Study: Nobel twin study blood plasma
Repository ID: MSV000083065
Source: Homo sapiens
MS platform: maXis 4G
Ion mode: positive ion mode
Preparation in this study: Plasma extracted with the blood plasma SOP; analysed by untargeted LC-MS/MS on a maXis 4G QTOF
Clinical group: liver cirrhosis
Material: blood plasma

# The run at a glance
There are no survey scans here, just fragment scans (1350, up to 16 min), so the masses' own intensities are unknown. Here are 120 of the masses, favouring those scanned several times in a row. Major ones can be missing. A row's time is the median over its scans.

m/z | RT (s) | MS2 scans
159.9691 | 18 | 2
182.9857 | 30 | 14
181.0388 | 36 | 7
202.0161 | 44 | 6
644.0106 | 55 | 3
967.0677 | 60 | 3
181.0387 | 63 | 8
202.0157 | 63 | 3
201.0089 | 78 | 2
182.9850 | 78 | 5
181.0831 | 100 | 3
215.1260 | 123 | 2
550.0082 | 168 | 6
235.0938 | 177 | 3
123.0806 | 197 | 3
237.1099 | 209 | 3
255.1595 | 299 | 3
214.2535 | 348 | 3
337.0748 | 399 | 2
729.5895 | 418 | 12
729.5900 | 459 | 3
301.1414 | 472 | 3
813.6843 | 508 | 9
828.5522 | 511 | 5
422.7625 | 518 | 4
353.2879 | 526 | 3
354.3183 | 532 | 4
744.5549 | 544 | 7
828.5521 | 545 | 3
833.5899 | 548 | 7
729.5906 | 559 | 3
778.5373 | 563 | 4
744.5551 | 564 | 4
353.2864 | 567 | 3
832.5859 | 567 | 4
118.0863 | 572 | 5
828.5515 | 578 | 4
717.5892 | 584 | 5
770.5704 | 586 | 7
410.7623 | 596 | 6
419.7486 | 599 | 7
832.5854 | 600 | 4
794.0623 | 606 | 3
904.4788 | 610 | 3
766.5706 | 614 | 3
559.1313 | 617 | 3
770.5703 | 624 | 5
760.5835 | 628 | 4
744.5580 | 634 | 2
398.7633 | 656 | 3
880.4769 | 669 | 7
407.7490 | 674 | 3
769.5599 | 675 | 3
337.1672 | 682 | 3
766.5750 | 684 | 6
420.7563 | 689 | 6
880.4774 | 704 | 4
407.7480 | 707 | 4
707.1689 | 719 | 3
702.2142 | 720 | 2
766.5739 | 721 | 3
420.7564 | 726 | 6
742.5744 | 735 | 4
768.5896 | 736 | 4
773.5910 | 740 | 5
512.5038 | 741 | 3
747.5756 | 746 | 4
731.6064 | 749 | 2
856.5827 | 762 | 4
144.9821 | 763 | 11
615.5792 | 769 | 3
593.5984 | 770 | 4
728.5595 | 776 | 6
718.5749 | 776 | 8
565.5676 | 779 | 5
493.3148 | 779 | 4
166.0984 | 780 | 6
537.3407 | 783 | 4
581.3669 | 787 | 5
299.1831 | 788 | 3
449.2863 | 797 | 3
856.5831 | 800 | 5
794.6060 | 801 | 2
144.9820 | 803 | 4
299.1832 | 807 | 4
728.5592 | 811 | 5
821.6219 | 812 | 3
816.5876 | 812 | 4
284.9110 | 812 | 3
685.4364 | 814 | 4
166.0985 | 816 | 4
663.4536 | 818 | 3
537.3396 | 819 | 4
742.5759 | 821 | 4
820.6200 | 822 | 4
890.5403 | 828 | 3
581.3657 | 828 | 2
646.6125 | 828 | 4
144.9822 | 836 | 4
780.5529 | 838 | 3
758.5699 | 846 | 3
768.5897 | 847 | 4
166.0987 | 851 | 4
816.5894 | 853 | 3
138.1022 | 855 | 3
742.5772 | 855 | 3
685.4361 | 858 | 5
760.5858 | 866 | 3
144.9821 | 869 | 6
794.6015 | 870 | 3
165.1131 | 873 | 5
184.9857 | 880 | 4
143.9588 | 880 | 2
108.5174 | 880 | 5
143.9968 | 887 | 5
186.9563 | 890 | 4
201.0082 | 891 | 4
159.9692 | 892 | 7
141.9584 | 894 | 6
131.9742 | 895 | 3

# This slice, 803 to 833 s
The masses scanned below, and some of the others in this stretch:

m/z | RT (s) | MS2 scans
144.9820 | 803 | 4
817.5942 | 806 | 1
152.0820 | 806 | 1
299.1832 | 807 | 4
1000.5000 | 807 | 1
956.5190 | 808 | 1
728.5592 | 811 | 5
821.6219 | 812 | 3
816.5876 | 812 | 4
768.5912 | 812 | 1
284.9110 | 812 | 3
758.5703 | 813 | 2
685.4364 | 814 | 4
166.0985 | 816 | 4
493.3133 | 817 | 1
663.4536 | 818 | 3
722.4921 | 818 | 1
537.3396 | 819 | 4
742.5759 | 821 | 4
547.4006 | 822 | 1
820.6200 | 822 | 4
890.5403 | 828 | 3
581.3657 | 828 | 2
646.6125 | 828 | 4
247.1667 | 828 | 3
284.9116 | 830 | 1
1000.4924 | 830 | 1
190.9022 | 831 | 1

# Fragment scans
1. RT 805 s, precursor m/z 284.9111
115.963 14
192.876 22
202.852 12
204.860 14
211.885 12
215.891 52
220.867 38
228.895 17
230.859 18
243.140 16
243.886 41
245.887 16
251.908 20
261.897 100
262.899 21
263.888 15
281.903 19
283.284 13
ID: Likely inorganic or metal-containing ion.

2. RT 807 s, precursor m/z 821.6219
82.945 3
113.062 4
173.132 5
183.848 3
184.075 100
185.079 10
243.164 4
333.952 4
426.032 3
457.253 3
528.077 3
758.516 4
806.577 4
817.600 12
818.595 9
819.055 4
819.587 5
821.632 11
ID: Tentatively the lipid PC O-40:6 (C48H86NO7P, [M+H]+). What was isolated is the M+1 isotope of that ion.

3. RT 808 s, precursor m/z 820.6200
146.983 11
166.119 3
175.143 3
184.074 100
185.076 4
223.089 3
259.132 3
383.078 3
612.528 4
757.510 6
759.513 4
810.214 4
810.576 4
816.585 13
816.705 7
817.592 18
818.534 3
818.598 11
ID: Tentatively the lipid PC O-40:6 (C48H86NO7P, [M+H]+).

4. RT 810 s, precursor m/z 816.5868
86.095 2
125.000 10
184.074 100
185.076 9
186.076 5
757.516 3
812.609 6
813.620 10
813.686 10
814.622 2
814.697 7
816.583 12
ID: Ion formula probably C48H83NO7P+. This ion alone may not settle the call.
Annotated peaks:
- m/z 125.000 C2H6O4P+
- m/z 816.583 precursor

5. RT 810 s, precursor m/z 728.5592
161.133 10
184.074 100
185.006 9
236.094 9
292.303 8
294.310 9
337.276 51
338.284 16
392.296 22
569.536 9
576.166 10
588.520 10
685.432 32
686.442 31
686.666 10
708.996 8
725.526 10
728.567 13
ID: Ion formula probably C41H79NO7P+. Class: Glycerophospholipids.
Annotated peaks:
- m/z 161.133 C12H17+
- m/z 338.284 C24H36N+
- m/z 392.296 C27H38NO+
- m/z 728.567 precursor

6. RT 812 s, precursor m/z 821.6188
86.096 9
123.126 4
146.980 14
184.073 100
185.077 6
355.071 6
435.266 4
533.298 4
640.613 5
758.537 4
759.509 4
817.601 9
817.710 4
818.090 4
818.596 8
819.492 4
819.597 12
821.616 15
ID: Tentatively the lipid SM 42:6;O3 (C47H85N2O7P, [M+H]+).
Annotated peaks:
- m/z 86.096 C5H12N+
- m/z 821.616 precursor

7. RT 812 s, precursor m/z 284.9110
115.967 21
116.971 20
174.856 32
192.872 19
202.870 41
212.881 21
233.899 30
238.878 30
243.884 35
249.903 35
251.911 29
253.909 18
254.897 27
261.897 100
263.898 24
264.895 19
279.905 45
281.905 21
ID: Likely inorganic or metal-containing ion.

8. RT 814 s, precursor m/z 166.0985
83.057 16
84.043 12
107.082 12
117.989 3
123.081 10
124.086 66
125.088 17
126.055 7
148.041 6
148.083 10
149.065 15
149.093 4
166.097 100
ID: Ion formula probably C8H12N3O+. This scan alone may not settle the call.

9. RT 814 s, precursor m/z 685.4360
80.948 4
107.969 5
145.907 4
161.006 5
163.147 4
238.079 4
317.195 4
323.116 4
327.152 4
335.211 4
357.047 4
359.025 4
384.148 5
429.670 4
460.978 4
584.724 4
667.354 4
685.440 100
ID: Composition C42H63NaO4P+; not identified further. This ion alone may not settle the call.

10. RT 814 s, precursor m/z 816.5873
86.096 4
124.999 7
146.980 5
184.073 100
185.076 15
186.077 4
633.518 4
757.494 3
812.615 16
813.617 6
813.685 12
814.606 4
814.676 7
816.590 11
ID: Ion formula probably C48H83NO7P+. This ion alone may not settle the call.
Annotated peaks:
- m/z 124.999 C2H6O4P+
- m/z 816.590 precursor

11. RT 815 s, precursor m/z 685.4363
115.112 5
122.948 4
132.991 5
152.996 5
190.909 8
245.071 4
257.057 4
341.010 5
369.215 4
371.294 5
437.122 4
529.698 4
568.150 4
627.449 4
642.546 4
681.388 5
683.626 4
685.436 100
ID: Composition C42H63NaO4P+; not identified further. This ion alone may not settle the call.

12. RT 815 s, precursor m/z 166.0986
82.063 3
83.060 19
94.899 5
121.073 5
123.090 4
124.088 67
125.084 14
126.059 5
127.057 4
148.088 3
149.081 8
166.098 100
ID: Ion formula probably C8H12N3O+. This scan alone may not settle the call.

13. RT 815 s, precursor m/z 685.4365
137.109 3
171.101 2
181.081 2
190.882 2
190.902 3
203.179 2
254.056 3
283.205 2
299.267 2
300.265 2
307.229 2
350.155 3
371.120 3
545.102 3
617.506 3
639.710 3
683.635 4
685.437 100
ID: Composition C42H63NaO4P+; not identified further. This ion alone may not settle the call.

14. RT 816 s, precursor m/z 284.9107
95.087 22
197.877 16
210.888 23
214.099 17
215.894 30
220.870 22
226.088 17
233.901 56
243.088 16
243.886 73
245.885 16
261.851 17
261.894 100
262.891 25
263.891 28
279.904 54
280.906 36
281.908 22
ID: Likely inorganic or metal-containing ion.

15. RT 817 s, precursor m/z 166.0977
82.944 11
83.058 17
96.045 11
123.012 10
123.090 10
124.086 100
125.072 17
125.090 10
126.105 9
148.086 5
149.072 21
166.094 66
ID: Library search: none. Tentative formulas, best first: C8H12N3O+ 0.73. Top candidate: [M+H]+ of C8H11N3O. Assuming C8H12N3O+: fragment formulas: 149.072 C8H9N2O+, 124.086 C6H10N3+, 96.045 C5H6NO+. Mass differences fit NH3 to 149.072, C2H2O to 124.086.

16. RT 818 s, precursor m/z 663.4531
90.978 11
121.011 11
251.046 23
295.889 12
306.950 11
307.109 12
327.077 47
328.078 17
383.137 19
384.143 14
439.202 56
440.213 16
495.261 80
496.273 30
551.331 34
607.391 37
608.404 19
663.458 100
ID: Composition C42H64O4P+; not identified further.

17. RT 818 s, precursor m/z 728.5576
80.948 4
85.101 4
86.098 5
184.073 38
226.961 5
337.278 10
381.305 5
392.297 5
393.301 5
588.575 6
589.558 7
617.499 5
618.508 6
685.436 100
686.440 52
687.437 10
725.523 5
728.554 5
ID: Ion formula probably C41H79NO7P+. Much of the strong signal is not assigned to this ion.

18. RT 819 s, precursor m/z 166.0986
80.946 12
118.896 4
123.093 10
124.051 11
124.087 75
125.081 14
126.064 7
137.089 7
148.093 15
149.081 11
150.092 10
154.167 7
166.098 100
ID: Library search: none. Formula: undetermined. Mass differences fit C2H2O to 124.087, C3H6 to 124.051, HNCO to 123.093.

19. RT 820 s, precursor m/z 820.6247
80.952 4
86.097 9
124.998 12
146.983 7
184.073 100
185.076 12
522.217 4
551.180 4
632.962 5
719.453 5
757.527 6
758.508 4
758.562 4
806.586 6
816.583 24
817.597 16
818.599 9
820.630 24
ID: Likely the lipid PC O-40:6 (C48H86NO7P, [M+H]+).
Annotated peaks:
- m/z 86.097 C5H12N+
- m/z 146.983 C4H4O4P+
- m/z 820.630 precursor

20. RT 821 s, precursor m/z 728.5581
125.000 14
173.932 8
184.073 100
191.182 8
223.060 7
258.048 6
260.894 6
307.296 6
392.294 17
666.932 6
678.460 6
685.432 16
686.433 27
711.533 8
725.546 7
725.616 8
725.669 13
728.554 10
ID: Ion formula probably C41H79NO7P+.
Annotated peaks:
- m/z 125.000 C2H6O4P+
- m/z 711.533 C41H76O7P+ (NH3 lost)
- m/z 728.554 precursor

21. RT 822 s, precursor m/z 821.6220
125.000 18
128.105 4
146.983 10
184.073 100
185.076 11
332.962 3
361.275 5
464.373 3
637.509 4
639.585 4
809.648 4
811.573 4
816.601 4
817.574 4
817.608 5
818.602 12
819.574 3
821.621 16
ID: Likely the lipid PC O-40:6 (C48H86NO7P, [M+H]+). What was isolated is the M+1 isotope of that ion.

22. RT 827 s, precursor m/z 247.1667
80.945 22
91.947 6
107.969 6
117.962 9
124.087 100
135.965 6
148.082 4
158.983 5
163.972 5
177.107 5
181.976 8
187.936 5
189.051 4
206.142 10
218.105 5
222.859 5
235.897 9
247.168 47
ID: Composition C12H19N6+; not identified further. This scan alone may not settle the call.
Annotated peaks:
- m/z 124.087 C6H10N3+
- m/z 247.168 precursor

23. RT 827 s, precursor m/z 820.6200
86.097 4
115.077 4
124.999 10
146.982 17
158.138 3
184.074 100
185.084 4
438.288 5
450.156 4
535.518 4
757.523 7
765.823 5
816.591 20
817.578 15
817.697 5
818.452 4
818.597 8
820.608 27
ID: Likely the lipid PC O-40:6 (C48H86NO7P, [M+H]+).
Annotated peaks:
- m/z 86.097 C5H12N+

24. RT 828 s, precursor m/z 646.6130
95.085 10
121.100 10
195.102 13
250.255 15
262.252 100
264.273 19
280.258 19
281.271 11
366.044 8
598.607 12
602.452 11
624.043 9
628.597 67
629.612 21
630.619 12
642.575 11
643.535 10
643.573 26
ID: Ion C42H80NO3+, likely [M+H]+ of C42H79NO3; structure open.

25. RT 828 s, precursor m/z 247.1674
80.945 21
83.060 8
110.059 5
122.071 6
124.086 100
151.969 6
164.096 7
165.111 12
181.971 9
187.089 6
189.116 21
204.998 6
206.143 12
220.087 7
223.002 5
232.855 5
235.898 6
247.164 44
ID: Composition C12H19N6+; not identified further. This scan alone may not settle the call.
Annotated peaks:
- m/z 83.060 C4H7N2+
- m/z 122.071 C6H8N3+
- m/z 124.086 C6H10N3+
- m/z 247.164 precursor

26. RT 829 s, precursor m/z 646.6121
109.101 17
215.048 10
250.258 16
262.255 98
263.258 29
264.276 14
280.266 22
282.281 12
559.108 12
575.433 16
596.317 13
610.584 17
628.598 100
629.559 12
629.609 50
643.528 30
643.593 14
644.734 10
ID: Composition C42H80NO3+; not identified further.

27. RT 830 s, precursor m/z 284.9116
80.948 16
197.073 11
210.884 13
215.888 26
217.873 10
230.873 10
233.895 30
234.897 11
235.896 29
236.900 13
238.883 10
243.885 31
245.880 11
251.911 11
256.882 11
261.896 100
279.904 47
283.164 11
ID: Likely inorganic or metal-containing ion.

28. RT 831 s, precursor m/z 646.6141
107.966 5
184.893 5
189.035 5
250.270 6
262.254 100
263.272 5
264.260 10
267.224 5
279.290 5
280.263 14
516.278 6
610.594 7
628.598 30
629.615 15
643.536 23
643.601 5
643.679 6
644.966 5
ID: Likely the lipid Cer 42:3;O2 (C42H79NO3, [M+H]+).
Annotated peaks:
- m/z 262.254 C18H32N+
- m/z 263.272 C19H35+
- m/z 280.263 C18H34NO+
- m/z 610.594 C42H76NO+ (2 H2O lost)

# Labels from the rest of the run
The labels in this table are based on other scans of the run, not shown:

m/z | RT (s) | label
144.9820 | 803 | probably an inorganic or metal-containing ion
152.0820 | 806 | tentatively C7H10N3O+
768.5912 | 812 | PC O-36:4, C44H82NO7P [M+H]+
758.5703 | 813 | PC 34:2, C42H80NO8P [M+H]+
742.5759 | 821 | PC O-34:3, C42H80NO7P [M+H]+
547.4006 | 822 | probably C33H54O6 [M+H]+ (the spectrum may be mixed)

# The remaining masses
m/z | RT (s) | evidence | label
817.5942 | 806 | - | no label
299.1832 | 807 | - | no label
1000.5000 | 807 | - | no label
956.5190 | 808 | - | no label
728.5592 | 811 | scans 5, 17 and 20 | tentatively C41H79NO7P+
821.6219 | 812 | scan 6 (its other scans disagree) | tentatively SM 42:6;O3, C47H85N2O7P [M+H]+
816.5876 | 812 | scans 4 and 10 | tentatively C48H83NO7P+
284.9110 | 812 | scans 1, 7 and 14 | probably an inorganic or metal-containing ion
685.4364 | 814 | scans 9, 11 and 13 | probably C42H63NaO4P+
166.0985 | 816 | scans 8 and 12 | tentatively C8H12N3O+
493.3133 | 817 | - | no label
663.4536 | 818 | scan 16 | probably C42H64O4P+
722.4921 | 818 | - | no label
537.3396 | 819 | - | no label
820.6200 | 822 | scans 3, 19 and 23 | likely PC O-40:6, C48H86NO7P [M+H]+
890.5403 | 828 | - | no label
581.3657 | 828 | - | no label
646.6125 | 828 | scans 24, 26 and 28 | likely Cer 42:3;O2, C42H79NO3 [M+H]+
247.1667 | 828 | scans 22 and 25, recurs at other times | probably C12H19N6+ (perhaps background, or a peak's tail)
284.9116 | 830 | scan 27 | probably an inorganic or metal-containing ion
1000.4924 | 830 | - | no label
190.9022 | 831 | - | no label